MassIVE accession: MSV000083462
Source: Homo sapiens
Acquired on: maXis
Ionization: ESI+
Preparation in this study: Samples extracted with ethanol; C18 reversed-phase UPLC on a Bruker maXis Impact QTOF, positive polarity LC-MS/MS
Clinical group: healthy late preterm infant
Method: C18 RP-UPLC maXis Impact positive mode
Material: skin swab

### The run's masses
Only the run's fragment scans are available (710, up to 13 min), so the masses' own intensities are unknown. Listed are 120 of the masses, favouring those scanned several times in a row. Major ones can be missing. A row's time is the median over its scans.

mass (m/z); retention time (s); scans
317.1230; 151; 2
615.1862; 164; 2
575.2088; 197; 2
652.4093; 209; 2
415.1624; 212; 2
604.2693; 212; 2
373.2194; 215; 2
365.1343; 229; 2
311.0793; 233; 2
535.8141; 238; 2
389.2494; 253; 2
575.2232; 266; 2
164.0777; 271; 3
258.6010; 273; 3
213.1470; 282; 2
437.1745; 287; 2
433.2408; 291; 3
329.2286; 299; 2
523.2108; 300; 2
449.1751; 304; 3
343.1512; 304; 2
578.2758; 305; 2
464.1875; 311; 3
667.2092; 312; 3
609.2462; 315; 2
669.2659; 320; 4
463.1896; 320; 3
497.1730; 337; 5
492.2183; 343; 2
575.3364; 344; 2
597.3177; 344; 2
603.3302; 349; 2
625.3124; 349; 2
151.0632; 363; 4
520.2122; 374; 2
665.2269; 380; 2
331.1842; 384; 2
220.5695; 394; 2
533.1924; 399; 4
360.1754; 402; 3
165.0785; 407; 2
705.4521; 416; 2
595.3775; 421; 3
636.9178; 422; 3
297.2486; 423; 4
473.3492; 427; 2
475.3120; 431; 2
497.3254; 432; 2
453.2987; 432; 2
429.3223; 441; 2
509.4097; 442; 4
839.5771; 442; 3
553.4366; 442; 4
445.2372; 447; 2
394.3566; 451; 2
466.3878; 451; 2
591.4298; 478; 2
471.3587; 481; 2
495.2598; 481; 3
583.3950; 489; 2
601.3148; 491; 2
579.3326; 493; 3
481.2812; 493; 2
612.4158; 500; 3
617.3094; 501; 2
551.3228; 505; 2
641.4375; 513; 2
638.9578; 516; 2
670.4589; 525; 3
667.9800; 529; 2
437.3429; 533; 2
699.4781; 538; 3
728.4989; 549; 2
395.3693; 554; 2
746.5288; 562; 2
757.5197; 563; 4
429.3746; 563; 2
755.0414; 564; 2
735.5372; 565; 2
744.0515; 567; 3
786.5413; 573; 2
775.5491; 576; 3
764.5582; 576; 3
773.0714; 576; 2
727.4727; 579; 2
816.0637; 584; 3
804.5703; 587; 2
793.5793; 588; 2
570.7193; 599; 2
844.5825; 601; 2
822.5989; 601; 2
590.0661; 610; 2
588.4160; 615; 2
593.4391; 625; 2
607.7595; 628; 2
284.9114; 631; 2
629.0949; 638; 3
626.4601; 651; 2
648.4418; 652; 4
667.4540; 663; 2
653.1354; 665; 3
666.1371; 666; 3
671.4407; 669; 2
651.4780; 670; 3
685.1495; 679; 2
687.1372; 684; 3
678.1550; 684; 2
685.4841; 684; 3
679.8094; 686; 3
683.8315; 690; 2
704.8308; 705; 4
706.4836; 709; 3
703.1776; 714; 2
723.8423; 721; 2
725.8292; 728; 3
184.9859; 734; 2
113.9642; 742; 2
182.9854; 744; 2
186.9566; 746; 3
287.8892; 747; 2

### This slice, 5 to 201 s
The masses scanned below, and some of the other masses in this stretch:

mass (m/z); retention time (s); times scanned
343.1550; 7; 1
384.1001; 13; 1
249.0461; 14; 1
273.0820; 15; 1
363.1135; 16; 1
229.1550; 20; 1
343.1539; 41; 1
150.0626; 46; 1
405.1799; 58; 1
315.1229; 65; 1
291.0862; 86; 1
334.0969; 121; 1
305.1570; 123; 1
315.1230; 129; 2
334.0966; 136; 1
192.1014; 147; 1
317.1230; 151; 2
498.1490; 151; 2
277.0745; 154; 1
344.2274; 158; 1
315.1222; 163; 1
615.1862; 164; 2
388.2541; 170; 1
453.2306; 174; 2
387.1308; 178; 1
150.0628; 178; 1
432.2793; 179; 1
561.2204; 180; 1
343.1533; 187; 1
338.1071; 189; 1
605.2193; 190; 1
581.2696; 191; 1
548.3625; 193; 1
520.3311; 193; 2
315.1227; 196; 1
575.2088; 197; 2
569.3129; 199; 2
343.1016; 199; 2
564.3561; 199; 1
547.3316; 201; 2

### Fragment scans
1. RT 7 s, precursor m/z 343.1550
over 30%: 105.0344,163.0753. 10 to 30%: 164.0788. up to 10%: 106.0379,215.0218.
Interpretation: Tentatively Di(propylene glycol) dibenzoate, CC(COCC(C)OC(=O)c1ccccc1)OC(=O)c1ccccc1 (C20H22O5, [M+H]+). Estimated probability 0.61. Likely class: Benzene and substituted derivatives.
Peaks:
- 163.0753 = C10H11O2+
- 105.0344 = C7H5O+
Structure candidates for C20H22O5 [M+H]+, most likely first:
- Di(propylene glycol) dibenzoate, CC(COCC(C)OC(=O)c1ccccc1)OC(=O)c1ccccc1: 0.61
- 2-(2-benzoyloxypropoxy)propyl benzoate, CC(COC(=O)c1ccccc1)OCC(C)OC(=O)c1ccccc1: 0.11
- 3-(3-benzoyloxypropoxy)propyl benzoate, O=C(OCCCOCCCOC(=O)c1ccccc1)c1ccccc1: 0.10
- 2-(1-benzoyloxypropan-2-yloxy)propyl benzoate, CC(COC(=O)c1ccccc1)OC(C)COC(=O)c1ccccc1: 0.09
- other: 0.09

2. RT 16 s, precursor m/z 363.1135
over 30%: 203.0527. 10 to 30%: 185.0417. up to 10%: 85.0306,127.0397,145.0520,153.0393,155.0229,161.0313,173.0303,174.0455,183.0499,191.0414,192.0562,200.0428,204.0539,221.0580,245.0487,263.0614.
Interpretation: Tentative formulas, best first: C16H19N4O4S+, score 0.31.

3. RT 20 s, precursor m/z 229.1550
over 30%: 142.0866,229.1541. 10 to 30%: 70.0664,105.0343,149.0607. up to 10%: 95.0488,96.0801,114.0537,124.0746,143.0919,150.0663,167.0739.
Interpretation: Ion formula C11H21N2O3+; adduct and structure open. This scan alone may not settle the call. Estimated probability 0.97.
Peaks:
- 229.1541 = precursor
- 142.0866 = C7H12NO2+
- 124.0746 = C7H10NO+
- 114.0537 = C5H8NO2+
- 105.0343 = C7H5O+
- 96.0801 = C6H10N+
- 95.0488 = C6H7O+
- 70.0664 = C4H8N+

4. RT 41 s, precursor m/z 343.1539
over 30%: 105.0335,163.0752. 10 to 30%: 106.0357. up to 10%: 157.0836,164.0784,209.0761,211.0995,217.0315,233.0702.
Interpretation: Tentatively Di(propylene glycol) dibenzoate, CC(COCC(C)OC(=O)c1ccccc1)OC(=O)c1ccccc1 or a related isomer (C20H22O5, [M+H]+). This scan alone may not settle the call. Estimated probability 0.69.
Peaks:
- 163.0752 = C10H11O2+
- 105.0335 = C7H5O+
Structure candidates for C20H22O5 [M+H]+, most likely first:
- Di(propylene glycol) dibenzoate, CC(COCC(C)OC(=O)c1ccccc1)OC(=O)c1ccccc1: 0.46
- 3-(3-benzoyloxypropoxy)propyl benzoate, O=C(OCCCOCCCOC(=O)c1ccccc1)c1ccccc1: 0.18
- 2-(2-benzoyloxypropoxy)propyl benzoate, CC(COC(=O)c1ccccc1)OCC(C)OC(=O)c1ccccc1: 0.11
- 3-(2-benzoyloxypropoxy)propyl benzoate, CC(COCCCOC(=O)c1ccccc1)OC(=O)c1ccccc1: 0.09
- other: 0.16

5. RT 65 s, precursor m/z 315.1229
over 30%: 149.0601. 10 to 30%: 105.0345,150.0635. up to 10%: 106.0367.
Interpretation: Tentatively Diethylene glycol dibenzoate, O=C(OCCOCCOC(=O)c1ccccc1)c1ccccc1 (C18H18O5, [M+H]+). Estimated probability 0.56.
Peaks:
- 149.0601 = C9H9O2+
- 105.0345 = C7H5O+
Structure candidates for C18H18O5 [M+H]+, most likely first:
- Diethylene glycol dibenzoate, O=C(OCCOCCOC(=O)c1ccccc1)c1ccccc1: 0.56
- other: 0.44

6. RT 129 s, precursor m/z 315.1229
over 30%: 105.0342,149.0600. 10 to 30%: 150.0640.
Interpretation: Tentatively Diethylene glycol dibenzoate, O=C(OCCOCCOC(=O)c1ccccc1)c1ccccc1 (C18H18O5, [M+H]+). Estimated probability 0.56.
Peaks:
- 149.0600 = C9H9O2+
- 105.0342 = C7H5O+
Structure candidates for C18H18O5 [M+H]+, most likely first:
- Diethylene glycol dibenzoate, O=C(OCCOCCOC(=O)c1ccccc1)c1ccccc1: 0.56
- other: 0.44

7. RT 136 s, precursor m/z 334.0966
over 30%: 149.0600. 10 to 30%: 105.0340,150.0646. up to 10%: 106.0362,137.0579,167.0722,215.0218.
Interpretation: Tentative formulas, best first: C16H17ClN3O3+, score 0.08.

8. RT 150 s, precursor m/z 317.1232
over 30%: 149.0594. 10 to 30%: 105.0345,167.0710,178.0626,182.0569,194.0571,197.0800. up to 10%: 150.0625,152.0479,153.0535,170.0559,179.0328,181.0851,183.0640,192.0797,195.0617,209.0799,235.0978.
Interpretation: Ion formula probably C14H21O8+. This spectrum alone may not be enough to confirm it. Estimated probability 0.66.
Peaks:
- 235.0978 = C13H15O4+
- 209.0799 = C11H13O4+
- 197.0800 = C10H13O4+
- 183.0640 = C9H11O4+
- 181.0851 = C10H13O3+
- 167.0710 = C9H11O3+
- 153.0535 = C8H9O3+
- 149.0594 = C9H9O2+
- 105.0345 = C7H5O+

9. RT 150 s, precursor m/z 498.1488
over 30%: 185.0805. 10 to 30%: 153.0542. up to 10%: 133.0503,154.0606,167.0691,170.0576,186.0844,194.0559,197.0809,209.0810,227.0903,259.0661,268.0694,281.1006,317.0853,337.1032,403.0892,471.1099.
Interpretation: Ion formula probably C19H29N3NaO9S+. Another ion of the same compound would help confirm this. Estimated probability 0.74.
Peaks:
- 133.0503 = C5H9O4+

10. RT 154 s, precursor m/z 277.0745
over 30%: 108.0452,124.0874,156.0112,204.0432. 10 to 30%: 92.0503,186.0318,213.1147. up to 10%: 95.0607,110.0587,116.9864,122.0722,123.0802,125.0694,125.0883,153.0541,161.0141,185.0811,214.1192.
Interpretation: Ion C12H13N4O2S+, likely [M+H]+ of C12H12N4O2S; structure open. Estimated probability 0.86.
Peaks:
- 213.1147 = C12H13N4+
- 185.0811 = C10H9N4+
- 156.0112 = C6H6NO2S+
- 125.0694 = C6H9N2O+
- 124.0874 = C6H10N3+
- 123.0802 = C8H11O+
- 122.0722 = C6H8N3+
- 108.0452 = C6H6NO+
- 95.0607 = C5H7N2+
- 92.0503 = C6H6N+

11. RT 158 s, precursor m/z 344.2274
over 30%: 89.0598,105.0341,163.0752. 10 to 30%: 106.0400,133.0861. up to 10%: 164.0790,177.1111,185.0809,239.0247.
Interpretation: [M+NH4]+ of C14H30O8, probably heptaethylene glycol, OCCOCCOCCOCCOCCOCCOCCO. Estimated probability 0.88. Likely class: Organooxygen compounds.
Peaks:
- 185.0809 = C9H13O4+
- 177.1111 = C8H17O4+
- 163.0752 = C10H11O2+
- 133.0861 = C6H13O3+
- 105.0341 = C7H5O+
- 89.0598 = C4H9O2+
Structure candidates for C14H30O8 [M+NH4]+, most likely first:
- heptaethylene glycol, OCCOCCOCCOCCOCCOCCOCCO: 0.88
- other: 0.12

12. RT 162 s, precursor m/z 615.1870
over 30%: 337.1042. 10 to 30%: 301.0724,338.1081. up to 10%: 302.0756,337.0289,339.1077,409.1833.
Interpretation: Tentative formulas, best first: C34H31O11+, score 0.14.

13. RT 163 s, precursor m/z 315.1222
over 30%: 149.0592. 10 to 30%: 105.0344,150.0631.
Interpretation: [M+H]+ of C18H18O5, probably Diethylene glycol dibenzoate, O=C(OCCOCCOC(=O)c1ccccc1)c1ccccc1. This scan alone may not settle the call. Estimated probability 0.78.
Peaks:
- 149.0592 = C9H9O2+
- 105.0344 = C7H5O+ benzoyl
Structure candidates for C18H18O5 [M+H]+, most likely first:
- Diethylene glycol dibenzoate, O=C(OCCOCCOC(=O)c1ccccc1)c1ccccc1: 0.78
- other: 0.22

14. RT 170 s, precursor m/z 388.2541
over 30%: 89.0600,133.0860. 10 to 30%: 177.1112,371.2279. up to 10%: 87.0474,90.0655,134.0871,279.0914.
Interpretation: [M+NH4]+ of C16H34O9, probably Octaethylene glycol, OCCOCCOCCOCCOCCOCCOCCOCCO. Estimated probability 0.89.
Peaks:
- 371.2279 = C16H35O9+
- 177.1112 = C8H17O4+
- 133.0860 = C6H13O3+
- 89.0600 = C4H9O2+
Structure candidates for C16H34O9 [M+NH4]+, most likely first:
- Octaethylene glycol, OCCOCCOCCOCCOCCOCCOCCOCCO: 0.89
- other: 0.11

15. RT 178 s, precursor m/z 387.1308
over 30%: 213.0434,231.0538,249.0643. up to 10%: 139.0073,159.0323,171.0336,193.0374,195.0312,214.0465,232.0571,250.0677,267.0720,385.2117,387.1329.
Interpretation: Tentative formulas, best first: C18H19N4O6+, score 0.15.

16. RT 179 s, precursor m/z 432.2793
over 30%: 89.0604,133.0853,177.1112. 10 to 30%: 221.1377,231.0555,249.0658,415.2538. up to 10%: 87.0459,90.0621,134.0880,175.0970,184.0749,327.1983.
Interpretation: [M+NH4]+ of C18H38O10, probably Nonaethylene glycol, OCCOCCOCCOCCOCCOCCOCCOCCOCCO. Estimated probability 0.87.
Peaks:
- 415.2538 = C18H39O10+
- 327.1983 = C14H31O8+
- 221.1377 = C10H21O5+
- 184.0749 = C12H10NO+
- 177.1112 = C8H17O4+
- 175.0970 = C8H15O4+
- 133.0853 = C6H13O3+
- 89.0604 = C4H9O2+
- 87.0459 = C4H7O2+
Structure candidates for C18H38O10 [M+NH4]+, most likely first:
- Nonaethylene glycol, OCCOCCOCCOCCOCCOCCOCCOCCOCCO: 0.87
- other: 0.13

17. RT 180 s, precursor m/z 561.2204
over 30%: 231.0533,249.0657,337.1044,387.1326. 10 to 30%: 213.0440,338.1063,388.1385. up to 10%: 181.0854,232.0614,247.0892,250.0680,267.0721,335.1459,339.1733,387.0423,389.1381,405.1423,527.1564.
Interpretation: Ion formula probably C26H41O9S2+. Another ion of the same compound would help confirm this.

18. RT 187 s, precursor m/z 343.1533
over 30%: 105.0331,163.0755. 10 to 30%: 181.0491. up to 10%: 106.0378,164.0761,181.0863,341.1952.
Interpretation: Tentatively Di(propylene glycol) dibenzoate, CC(COCC(C)OC(=O)c1ccccc1)OC(=O)c1ccccc1 (C20H22O5, [M+H]+). Estimated probability 0.60. Likely class: Benzene and substituted derivatives.
Peaks:
- 181.0863 = C10H13O3+
- 181.0491 = C9H9O4+
- 163.0755 = C10H11O2+
- 105.0331 = C7H5O+
Structure candidates for C20H22O5 [M+H]+, most likely first:
- Di(propylene glycol) dibenzoate, CC(COCC(C)OC(=O)c1ccccc1)OC(=O)c1ccccc1: 0.60
- 2-(2-benzoyloxypropoxy)propyl benzoate, CC(COC(=O)c1ccccc1)OCC(C)OC(=O)c1ccccc1: 0.11
- 3-(3-benzoyloxypropoxy)propyl benzoate, O=C(OCCCOCCCOC(=O)c1ccccc1)c1ccccc1: 0.10
- 2-(1-benzoyloxypropan-2-yloxy)propyl benzoate, CC(COC(=O)c1ccccc1)OC(C)COC(=O)c1ccccc1: 0.09
- other: 0.10

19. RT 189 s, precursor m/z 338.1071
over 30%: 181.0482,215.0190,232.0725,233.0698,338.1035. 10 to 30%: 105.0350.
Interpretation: [M+Na]+ of C18H18O5, probably Diethylene glycol dibenzoate, O=C(OCCOCCOC(=O)c1ccccc1)c1ccccc1. The selected precursor is its M+1 isotope peak. Estimated probability 0.72.

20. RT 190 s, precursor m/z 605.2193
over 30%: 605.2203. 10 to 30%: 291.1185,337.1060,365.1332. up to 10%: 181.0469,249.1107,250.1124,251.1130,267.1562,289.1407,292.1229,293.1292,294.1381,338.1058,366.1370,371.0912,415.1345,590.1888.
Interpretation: [M+Na]+ of C28H38O13; probably Lyoniresinol 9'-glucoside, COc1cc(C2c3c(cc(OC)c(O)c3OC)CC(CO)C2COC2OC(CO)C(O)C(O)C2O)cc(OC)c1O or a near isomer. Estimated probability 0.72.
Peaks:
- 605.2203 = precursor
- 415.1345 = C20H24NaO8+
- 371.0912 = C14H20NaO10+
- 337.1060 = C18H18NaO5+
- 267.1562 = C13H24NaO4+
- 181.0469 = C7H10NaO4+

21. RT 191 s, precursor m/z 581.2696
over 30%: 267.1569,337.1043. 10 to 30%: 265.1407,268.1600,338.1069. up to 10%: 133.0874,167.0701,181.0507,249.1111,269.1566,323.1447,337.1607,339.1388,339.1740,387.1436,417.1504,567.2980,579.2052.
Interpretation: Ion formula probably C31H42NaO9+. This scan alone may not settle the call. Estimated probability 0.75.
Peaks:
- 265.1407 = C13H22NaO4+

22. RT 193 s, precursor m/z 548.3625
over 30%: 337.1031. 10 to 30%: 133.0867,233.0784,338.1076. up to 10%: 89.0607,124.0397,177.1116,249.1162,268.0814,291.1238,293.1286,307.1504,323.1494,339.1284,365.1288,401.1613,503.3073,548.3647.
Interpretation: Ion formula probably C24H54NO12+. This scan alone may not settle the call. Much of the strong signal is not assigned to this ion.

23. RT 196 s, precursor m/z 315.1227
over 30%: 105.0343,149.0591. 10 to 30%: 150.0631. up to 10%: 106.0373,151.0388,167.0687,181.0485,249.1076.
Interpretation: Tentatively Diethylene glycol dibenzoate, O=C(OCCOCCOC(=O)c1ccccc1)c1ccccc1 (C18H18O5, [M+H]+). Estimated probability 0.55.
Peaks:
- 149.0591 = C9H9O2+
- 105.0343 = C7H5O+
Structure candidates for C18H18O5 [M+H]+, most likely first:
- Diethylene glycol dibenzoate, O=C(OCCOCCOC(=O)c1ccccc1)c1ccccc1: 0.55
- other: 0.45

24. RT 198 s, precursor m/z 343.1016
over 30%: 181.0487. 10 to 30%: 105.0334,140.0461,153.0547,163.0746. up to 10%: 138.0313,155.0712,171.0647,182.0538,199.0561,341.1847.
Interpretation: Tentatively COc1cc(C(=O)OCC2OC(O)C(O)C(O)C2O)cc(OC)c1O or a related isomer (C15H20O10, [M+H-H2O]+). Estimated probability 0.51.
Peaks:
- 181.0487 = C9H9O4+
- 171.0647 = C8H11O4+
- 163.0746 = C10H11O2+
- 155.0712 = C8H11O3+
- 153.0547 = C8H9O3+
- 105.0334 = C7H5O+
Structure candidates for C15H20O10 [M+H-H2O]+, most likely first:
- COc1cc(C(=O)OCC2OC(O)C(O)C(O)C2O)cc(OC)c1O: 0.42
- Benzoic acid + 1O, 2MeO, O-Hex, COc1cc(C(=O)OC2OC(CO)C(O)C(O)C2O)cc(OC)c1O: 0.08
- COc1cc(C(=O)OC2C(O)OC(CO)C(O)C2O)cc(OC)c1O: 0.03
- COc1cc(C(=O)OC2C(O)C(O)OC(CO)C2O)cc(OC)c1O (in silico): 0.03
- other: 0.44

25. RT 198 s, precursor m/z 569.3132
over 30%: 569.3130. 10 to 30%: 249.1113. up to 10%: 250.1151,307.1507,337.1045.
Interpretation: [M+Na]+ of C24H50O13, probably dodecaethylene glycol, OCCOCCOCCOCCOCCOCCOCCOCCOCCOCCOCCOCCO. Another ion of the same compound would help confirm this. Estimated probability 0.75.

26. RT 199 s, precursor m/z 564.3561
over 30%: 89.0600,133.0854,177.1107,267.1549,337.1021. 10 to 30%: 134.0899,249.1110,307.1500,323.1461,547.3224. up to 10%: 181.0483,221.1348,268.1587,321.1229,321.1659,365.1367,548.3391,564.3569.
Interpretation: Comes out with scan 25, and together they fit one molecule, C24H50O13, as [M+Na]+ there and [M+NH4]+ here. [M+NH4]+ of C24H50O13, probably dodecaethylene glycol, OCCOCCOCCOCCOCCOCCOCCOCCOCCOCCOCCOCCO. Estimated probability 0.83.
Peaks:
- 564.3569 = precursor
- 337.1021 = C9H21O13+
- 249.1110 = C14H17O4+
- 221.1348 = C17H17+
- 181.0483 = C9H9O4+
- 177.1107 = C8H17O4+
- 133.0854 = C6H13O3+
- 89.0600 = C4H9O2+
Structure candidates for C24H50O13 [M+NH4]+, most likely first:
- dodecaethylene glycol, OCCOCCOCCOCCOCCOCCOCCOCCOCCOCCOCCOCCO: 0.83
- other: 0.17

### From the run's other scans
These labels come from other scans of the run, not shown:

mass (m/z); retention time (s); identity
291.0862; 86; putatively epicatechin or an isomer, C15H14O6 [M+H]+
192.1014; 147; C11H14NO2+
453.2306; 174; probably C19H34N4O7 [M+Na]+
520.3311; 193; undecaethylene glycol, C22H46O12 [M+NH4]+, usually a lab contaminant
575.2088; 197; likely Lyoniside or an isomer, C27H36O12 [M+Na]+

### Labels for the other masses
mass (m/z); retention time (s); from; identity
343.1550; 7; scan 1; tentatively Di(propylene glycol) dibenzoate, C20H22O5 [M+H]+, usually a lab contaminant
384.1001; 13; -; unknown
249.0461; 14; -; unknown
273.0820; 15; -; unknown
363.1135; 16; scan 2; unknown
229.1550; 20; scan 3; probably C11H21N2O3+
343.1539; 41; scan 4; tentatively Di(propylene glycol) dibenzoate or an isomer, C20H22O5 [M+H]+, usually a lab contaminant
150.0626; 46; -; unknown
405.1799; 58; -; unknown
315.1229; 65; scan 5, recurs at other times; tentatively Diethylene glycol dibenzoate, C18H18O5 [M+H]+, usually a lab contaminant (perhaps background, or a peak's tail)
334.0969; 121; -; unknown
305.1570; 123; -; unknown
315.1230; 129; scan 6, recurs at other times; tentatively Diethylene glycol dibenzoate, C18H18O5 [M+H]+, usually a lab contaminant (perhaps background, or a peak's tail)
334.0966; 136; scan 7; unknown
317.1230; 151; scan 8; tentatively C14H21O8+
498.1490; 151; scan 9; tentatively C19H29N3NaO9S+
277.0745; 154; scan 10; probably C12H12N4O2S [M+H]+
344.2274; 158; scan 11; likely heptaethylene glycol, C14H30O8 [M+NH4]+, usually a lab contaminant
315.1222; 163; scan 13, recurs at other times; likely Diethylene glycol dibenzoate, C18H18O5 [M+H]+, usually a lab contaminant (perhaps background, or a peak's tail)
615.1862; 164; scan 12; unknown
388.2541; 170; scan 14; likely Octaethylene glycol, C16H34O9 [M+NH4]+, usually a lab contaminant
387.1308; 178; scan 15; unknown
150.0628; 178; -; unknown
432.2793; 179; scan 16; likely Nonaethylene glycol, C18H38O10 [M+NH4]+, usually a lab contaminant
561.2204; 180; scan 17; tentatively C26H41O9S2+
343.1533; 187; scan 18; tentatively Di(propylene glycol) dibenzoate, C20H22O5 [M+H]+, usually a lab contaminant
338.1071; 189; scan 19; perhaps an isotope peak of C18H18NaO5+
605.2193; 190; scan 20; likely Lyoniresinol 9'-glucoside or an isomer, C28H38O13 [M+Na]+
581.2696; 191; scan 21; tentatively C31H42NaO9+
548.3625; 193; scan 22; tentatively C24H54NO12+ (the spectrum may be mixed)
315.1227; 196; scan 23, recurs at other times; tentatively Diethylene glycol dibenzoate, C18H18O5 [M+H]+, usually a lab contaminant (perhaps background, or a peak's tail)
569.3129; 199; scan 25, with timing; probably [M+Na]+ of the molecule that gives 564.3561 (likely dodecaethylene glycol), usually a lab contaminant
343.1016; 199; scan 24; tentatively COc1cc(C(=O)OCC2OC(O)C(O)C(O)C2O)cc(OC)c1O or an isomer, C15H20O10 [M+H-H2O]+
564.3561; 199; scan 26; likely dodecaethylene glycol, C24H50O13 [M+NH4]+, usually a lab contaminant
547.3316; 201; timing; probably [M+H]+ of the molecule that gives 564.3561 (likely dodecaethylene glycol), usually a lab contaminant

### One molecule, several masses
- At 199 s, 3 masses probably come from one molecule, likely dodecaethylene glycol (C24H50O13), usually a lab contaminant: 564.3561 [M+NH4]+, 547.3316 [M+H]+ and 569.3129 [M+Na]+.